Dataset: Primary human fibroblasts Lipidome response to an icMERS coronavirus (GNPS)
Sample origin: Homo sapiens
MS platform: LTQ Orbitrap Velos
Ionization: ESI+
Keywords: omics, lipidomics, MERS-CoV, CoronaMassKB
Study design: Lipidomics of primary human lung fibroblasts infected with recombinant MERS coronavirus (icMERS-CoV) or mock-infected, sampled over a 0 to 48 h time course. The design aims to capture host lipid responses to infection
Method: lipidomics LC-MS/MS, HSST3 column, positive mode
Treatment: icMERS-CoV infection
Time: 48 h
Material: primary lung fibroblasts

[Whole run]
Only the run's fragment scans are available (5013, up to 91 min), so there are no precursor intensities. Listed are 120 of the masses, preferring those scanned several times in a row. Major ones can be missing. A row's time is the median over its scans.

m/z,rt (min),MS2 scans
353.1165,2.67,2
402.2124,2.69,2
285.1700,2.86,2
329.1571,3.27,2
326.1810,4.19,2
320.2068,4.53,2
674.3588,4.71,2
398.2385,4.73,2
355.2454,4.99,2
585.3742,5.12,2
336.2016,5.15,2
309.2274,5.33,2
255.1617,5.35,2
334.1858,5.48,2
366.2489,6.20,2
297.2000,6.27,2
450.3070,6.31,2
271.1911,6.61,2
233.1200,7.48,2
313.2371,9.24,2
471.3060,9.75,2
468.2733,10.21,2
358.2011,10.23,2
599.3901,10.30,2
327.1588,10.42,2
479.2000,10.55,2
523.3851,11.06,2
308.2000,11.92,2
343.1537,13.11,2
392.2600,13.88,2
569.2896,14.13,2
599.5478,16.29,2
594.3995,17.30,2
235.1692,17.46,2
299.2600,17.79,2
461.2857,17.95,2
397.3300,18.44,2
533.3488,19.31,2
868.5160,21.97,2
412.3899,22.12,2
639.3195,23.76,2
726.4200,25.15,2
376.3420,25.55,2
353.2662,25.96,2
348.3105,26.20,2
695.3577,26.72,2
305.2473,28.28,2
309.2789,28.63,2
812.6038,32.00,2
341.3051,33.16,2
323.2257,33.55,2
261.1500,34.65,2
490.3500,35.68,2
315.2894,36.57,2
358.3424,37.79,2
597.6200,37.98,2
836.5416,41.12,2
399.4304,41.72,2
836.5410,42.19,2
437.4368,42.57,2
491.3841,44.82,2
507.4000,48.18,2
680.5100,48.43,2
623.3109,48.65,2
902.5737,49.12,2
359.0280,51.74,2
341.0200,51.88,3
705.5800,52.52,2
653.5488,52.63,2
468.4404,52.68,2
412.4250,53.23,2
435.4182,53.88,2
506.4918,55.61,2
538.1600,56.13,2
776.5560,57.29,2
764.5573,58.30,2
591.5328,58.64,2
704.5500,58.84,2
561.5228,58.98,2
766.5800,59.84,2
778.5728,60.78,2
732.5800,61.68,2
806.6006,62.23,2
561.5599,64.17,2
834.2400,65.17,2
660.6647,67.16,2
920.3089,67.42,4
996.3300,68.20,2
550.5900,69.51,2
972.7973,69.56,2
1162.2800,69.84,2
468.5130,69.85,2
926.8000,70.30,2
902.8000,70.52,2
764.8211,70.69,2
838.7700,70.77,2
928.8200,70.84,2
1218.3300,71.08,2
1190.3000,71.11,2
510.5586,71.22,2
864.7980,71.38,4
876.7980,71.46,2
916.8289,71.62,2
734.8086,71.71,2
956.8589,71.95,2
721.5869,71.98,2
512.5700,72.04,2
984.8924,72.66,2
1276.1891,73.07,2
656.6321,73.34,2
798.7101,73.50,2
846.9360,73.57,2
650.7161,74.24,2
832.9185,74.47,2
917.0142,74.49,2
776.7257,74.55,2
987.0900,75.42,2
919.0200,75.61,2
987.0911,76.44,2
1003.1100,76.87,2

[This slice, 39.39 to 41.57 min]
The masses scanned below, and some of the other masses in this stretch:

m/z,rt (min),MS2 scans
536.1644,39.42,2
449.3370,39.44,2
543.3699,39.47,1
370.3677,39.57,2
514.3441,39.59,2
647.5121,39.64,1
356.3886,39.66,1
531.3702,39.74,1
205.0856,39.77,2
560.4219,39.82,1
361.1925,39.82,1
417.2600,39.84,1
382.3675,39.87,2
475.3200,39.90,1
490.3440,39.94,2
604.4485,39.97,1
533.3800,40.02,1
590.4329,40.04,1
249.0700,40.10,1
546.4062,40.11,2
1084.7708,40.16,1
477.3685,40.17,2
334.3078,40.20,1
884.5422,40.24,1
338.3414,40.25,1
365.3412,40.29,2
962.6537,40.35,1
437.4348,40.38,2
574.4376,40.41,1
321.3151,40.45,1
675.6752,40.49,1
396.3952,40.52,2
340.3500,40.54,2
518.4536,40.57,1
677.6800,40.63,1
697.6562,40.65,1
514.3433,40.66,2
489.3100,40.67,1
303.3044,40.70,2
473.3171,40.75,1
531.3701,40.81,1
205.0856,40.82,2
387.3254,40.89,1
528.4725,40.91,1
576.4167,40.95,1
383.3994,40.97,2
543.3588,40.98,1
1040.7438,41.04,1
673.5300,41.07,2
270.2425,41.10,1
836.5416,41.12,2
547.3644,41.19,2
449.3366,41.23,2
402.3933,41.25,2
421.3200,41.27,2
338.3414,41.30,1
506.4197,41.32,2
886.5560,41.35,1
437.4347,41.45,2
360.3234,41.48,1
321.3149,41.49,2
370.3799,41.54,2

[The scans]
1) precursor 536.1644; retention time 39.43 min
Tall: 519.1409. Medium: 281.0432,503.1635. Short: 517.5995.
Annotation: Likely siloxane background ion. This scan alone may not settle the call. Estimated probability 0.93.

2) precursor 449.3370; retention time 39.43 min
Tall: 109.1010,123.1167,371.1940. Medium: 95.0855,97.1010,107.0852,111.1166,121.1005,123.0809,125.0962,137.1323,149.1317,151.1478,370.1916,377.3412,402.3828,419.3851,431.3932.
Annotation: Fragments with one fitting formula: 151.1478 C11H19+, 137.1323 C10H17+, 123.1167 C9H15+, 111.1166 C8H15+, 109.1010 C8H13+, 107.0852 C8H11+, 97.1010 C7H13+, 95.0855 C7H11+.

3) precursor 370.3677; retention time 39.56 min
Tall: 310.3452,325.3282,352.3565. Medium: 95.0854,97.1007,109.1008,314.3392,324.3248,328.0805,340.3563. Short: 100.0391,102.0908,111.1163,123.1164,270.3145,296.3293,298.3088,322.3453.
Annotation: Tentative composition C23H48NO2+. This scan alone may not settle the call. Estimated probability 0.89.
Peaks:
  95.0854 C7H11+
  97.1007 C7H13+
  102.0908 C5H12NO+
  109.1008 C8H13+
  111.1163 C8H15+
  123.1164 C9H15+
  270.3145 C18H40N+
  296.3293 C20H42N+ loss of C3H6O2
  298.3088 C19H40NO+ loss of C4H8O
  310.3452 C21H44N+ loss of C2H4O2
  314.3392 C20H44NO+ loss of C3H4O
  322.3453 C22H44N+ loss of CH4O2
  324.3248 C21H42NO+ loss of C2H6O
  340.3563 C22H46NO+ loss of CH2O
  352.3565 C23H46NO+ loss of H2O

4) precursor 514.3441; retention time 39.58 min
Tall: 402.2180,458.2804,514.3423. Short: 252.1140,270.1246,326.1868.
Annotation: Formula candidates: C31H49NO3P+ 0.10. Losses from the precursor: C4H8 to 458.2804.

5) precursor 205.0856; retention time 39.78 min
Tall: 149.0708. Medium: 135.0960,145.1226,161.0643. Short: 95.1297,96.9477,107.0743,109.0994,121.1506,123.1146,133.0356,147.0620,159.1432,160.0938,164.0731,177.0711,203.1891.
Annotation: The ion is C12H13O3+. This scan alone may not settle the call. Some main peaks are unassigned, so the spectrum may be mixed.

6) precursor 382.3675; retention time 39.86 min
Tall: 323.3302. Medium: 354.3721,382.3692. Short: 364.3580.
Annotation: C24H48NO2+; most likely C24H47NO2 as [M+H]+. No structure assigned. Estimated probability 0.94.
Peaks:
  323.3302 C22H43O+ loss of C2H5NO
  354.3721 C23H48NO+ loss of CO
  364.3580 C24H46NO+ loss of H2O
  382.3692 C24H48NO2+ (precursor)

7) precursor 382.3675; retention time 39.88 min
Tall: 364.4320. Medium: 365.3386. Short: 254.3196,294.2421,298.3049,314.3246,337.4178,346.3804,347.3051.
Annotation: The ion is C24H48NO2+. This scan alone may not settle the call. Some main peaks are unassigned, so the spectrum may be mixed.

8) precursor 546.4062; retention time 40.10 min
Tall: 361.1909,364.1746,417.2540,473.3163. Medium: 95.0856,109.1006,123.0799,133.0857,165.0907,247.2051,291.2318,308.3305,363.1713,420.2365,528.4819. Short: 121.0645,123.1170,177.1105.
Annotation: Fragments with one fitting formula: 123.1170 C9H15+, 95.0856 C7H11+.

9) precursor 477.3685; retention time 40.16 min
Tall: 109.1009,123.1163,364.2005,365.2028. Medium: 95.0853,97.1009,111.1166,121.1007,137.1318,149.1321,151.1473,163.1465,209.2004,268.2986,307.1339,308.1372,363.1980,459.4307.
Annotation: Fragments with one fitting formula: 149.1321 C11H17+, 123.1163 C9H15+, 121.1007 C9H13+, 111.1166 C8H15+, 109.1009 C8H13+, 97.1009 C7H13+, 95.0853 C7H11+.

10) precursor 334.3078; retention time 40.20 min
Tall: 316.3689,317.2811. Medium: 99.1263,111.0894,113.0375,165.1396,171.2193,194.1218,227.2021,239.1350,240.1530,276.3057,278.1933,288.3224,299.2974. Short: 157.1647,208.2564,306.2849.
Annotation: Losses from the precursor: NH3 to 317.2811.

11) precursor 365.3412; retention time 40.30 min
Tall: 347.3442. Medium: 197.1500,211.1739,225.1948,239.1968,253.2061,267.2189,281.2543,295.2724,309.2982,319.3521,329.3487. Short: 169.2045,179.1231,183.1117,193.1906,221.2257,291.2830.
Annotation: The ion is C24H45O2+. This scan alone may not settle the call. Some main peaks are unassigned, so the spectrum may be mixed.

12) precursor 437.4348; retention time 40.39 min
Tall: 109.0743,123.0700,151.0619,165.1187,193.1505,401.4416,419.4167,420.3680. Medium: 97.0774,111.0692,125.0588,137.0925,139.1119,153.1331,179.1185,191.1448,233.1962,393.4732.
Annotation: Tentative composition C29H57O2+. This scan alone may not settle the call. Some main peaks are unassigned, so the spectrum may be mixed.

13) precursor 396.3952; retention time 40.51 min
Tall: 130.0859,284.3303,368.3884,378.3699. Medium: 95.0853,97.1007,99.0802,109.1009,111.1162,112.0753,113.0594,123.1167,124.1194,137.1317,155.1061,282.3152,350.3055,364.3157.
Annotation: Fragments with one fitting formula: 123.1167 C9H15+, 111.1162 C8H15+, 109.1009 C8H13+, 97.1007 C7H13+, 95.0853 C7H11+.

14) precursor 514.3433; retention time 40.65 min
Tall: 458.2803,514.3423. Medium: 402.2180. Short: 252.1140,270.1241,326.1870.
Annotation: Formula candidates: C31H49NO3P+ 0.11. Losses from the precursor: C4H8 to 458.2803.

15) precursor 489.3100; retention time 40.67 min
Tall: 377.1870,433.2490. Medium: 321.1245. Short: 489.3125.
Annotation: C29H46O4P+; most likely C29H45O4P as [M+H]+. No structure assigned. Estimated probability 0.92.
Structure candidates for C29H45O4P [M+H]+, most likely first:
  20% bis(2,4-ditert-butylphenyl) methyl phosphate, COP(=O)(Oc1ccc(C(C)(C)C)cc1C(C)(C)C)Oc1ccc(C(C)(C)C)cc1C(C)(C)C
  80% not listed
Peaks:
  321.1245 C17H22O4P+
  377.1870 C21H30O4P+
  433.2490 C25H38O4P+ loss of C4H8
  489.3125 C29H46O4P+ (precursor)

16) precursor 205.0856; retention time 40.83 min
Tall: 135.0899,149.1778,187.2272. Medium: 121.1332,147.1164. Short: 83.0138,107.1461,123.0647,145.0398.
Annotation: The ion is C12H13O3+. This scan alone may not settle the call. Some main peaks are unassigned, so the spectrum may be mixed.

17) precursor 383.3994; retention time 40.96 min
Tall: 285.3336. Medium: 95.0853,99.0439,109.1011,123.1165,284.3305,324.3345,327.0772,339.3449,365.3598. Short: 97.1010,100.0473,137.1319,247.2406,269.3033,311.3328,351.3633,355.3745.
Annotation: Fragments with one fitting formula: 123.1165 C9H15+, 109.1011 C8H13+, 97.1010 C7H13+, 95.0853 C7H11+.

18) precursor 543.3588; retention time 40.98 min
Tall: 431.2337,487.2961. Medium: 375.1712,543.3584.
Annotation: C33H52O4P+; most likely C33H51O4P as [M+H]+. No structure assigned. Estimated probability 0.91.
Peaks:
  375.1712 C21H28O4P+
  431.2337 C25H36O4P+
  487.2961 C29H44O4P+ loss of C4H8
  543.3584 C33H52O4P+ (precursor)

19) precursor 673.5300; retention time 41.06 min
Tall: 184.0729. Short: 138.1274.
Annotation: [M+H]+ of SM 32:2;O2, C37H73N2O6P (rule-based lipid annotation).
Peaks:
  184.0729 C5H15NO4P+

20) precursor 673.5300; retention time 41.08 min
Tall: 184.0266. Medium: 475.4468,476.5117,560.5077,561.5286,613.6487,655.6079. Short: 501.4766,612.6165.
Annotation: Tentative composition C37H74N2O6P+. This scan alone may not settle the call.

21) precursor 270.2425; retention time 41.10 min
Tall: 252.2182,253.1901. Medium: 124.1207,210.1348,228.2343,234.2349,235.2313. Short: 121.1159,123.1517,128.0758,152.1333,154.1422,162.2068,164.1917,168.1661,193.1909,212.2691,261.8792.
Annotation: Tentative composition C16H32NO2+.

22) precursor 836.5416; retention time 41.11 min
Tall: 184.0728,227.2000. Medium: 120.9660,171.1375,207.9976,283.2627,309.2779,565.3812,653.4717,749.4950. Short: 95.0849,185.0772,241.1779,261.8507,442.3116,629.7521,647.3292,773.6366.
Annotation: Tentatively the lipid PS 40:6 (C46H78NO10P, [M+H]+). Estimated probability 0.67.
Peaks:
  95.0849 C7H11+
  171.1375 C10H19O2+
  184.0728 C5H15NO4P+
  227.2000 C14H27O2+
  241.1779 C14H25O3+
  283.2627 C18H35O2+
  309.2779 C20H37O2+

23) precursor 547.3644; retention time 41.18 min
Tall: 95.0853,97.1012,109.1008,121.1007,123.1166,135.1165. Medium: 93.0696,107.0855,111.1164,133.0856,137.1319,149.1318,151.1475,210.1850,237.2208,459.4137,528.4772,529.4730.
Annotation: Fragments with one fitting formula: 135.1165 C10H15+, 123.1166 C9H15+, 121.1007 C9H13+, 111.1164 C8H15+, 109.1008 C8H13+, 107.0855 C8H11+, 97.1012 C7H13+, 95.0853 C7H11+, 93.0696 C7H9+.

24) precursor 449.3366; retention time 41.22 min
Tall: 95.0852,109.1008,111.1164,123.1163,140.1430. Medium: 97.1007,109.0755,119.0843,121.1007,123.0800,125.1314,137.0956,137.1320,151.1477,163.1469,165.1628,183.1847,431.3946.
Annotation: Formula candidates: C26H45N2O4+ 0.55. The first would be C26H44N2O4 as [M+H]+. Assuming C26H45N2O4+: fragment formulas: 183.1847 C11H23N2+, 165.1628 C12H21+, 163.1469 C12H19+, 151.1477 C11H19+, 140.1430 C9H18N+, 137.1320 C10H17+, 137.0956 C9H13O+, 125.1314 C9H17+, 123.1163 C9H15+, 123.0800 C8H11O+, 121.1007 C9H13+, 119.0843 C9H11+, 111.1164 C8H15+, 109.1008 C8H13+, 109.0755 C6H9N2+, 97.1007 C7H13+, 95.0852 C7H11+.

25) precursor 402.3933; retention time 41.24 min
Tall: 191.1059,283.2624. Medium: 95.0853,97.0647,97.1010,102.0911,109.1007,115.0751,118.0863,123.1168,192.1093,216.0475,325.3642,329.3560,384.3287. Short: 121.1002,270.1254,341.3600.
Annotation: Tentative composition C24H52NO3+. This ion alone may not settle the call.

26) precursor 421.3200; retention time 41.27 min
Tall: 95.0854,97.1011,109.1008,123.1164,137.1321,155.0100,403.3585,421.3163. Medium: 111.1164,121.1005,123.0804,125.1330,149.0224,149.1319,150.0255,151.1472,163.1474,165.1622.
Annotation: Fragments with one fitting formula: 149.1319 C11H17+, 137.1321 C10H17+, 125.1330 C9H17+, 123.1164 C9H15+, 111.1164 C8H15+, 109.1008 C8H13+, 97.1011 C7H13+, 95.0854 C7H11+.

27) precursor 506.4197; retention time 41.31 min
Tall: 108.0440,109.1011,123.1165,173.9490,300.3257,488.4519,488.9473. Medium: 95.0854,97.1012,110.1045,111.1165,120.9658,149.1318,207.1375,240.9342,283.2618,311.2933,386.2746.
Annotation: Fragments with one fitting formula: 123.1165 C9H15+, 111.1165 C8H15+, 109.1011 C8H13+, 97.1012 C7H13+, 95.0854 C7H11+.

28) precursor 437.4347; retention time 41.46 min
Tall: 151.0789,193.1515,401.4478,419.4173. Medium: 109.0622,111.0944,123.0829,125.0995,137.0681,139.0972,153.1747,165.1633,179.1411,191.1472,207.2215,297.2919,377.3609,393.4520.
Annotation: The ion is C29H57O2+. This scan alone may not settle the call. Some main peaks are unassigned, so the spectrum may be mixed.

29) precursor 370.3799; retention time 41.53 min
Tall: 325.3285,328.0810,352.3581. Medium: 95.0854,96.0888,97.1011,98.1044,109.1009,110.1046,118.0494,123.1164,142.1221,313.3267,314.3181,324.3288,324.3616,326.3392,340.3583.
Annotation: Losses from the precursor: C4H8 to 314.3181. Fragments with one fitting formula: 123.1164 C9H15+, 118.0494 C4H8NO3+, 109.1009 C8H13+, 97.1011 C7H13+, 95.0854 C7H11+.

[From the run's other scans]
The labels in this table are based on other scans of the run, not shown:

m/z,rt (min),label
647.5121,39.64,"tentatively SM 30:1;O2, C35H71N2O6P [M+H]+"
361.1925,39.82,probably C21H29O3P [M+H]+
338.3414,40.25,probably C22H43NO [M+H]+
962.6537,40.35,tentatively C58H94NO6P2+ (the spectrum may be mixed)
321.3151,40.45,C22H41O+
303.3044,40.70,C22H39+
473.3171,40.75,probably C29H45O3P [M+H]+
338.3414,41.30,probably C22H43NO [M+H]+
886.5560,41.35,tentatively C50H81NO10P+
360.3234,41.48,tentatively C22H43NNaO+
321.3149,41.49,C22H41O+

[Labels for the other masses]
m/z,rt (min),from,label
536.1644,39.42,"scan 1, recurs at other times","probably a siloxane background ion (perhaps background, or a peak's tail)"
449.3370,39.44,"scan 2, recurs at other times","no label (perhaps background, or a peak's tail)"
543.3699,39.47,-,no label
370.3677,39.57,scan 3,tentatively C23H48NO2+
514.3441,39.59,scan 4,no label
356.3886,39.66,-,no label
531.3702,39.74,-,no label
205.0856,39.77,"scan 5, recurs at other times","probably C12H13O3+ (the spectrum may be mixed) (perhaps background, or a peak's tail)"
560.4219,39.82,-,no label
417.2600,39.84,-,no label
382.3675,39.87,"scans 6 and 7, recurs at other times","probably C24H47NO2 [M+H]+ (perhaps background, or a peak's tail)"
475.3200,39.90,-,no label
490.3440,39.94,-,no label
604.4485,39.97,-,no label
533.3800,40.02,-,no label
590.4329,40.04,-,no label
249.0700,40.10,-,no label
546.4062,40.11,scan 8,no label
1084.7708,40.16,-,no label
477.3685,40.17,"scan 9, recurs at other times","no label (perhaps background, or a peak's tail)"
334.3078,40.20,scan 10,no label
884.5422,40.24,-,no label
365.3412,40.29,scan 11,probably C24H45O2+ (the spectrum may be mixed)
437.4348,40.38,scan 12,tentatively C29H57O2+ (the spectrum may be mixed)
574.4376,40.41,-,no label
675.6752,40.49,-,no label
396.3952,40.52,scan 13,no label
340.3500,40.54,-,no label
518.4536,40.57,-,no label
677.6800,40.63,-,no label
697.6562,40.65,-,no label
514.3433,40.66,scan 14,no label
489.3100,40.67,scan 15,probably C29H45O4P [M+H]+
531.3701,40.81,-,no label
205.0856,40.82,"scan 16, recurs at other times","probably C12H13O3+ (the spectrum may be mixed) (perhaps background, or a peak's tail)"
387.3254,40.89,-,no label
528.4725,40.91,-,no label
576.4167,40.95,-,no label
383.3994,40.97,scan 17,no label
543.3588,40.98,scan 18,probably C33H51O4P [M+H]+
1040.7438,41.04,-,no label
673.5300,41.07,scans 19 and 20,"SM 32:2;O2, C37H73N2O6P [M+H]+"
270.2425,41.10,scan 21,tentatively C16H32NO2+
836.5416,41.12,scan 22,"tentatively PS 40:6, C46H78NO10P [M+H]+"
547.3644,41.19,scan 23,no label
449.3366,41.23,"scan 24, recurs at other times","no label (perhaps background, or a peak's tail)"
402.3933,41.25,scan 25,tentatively C24H52NO3+
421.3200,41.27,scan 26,no label
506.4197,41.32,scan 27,no label
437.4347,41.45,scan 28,probably C29H57O2+ (the spectrum may be mixed)
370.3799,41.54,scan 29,no label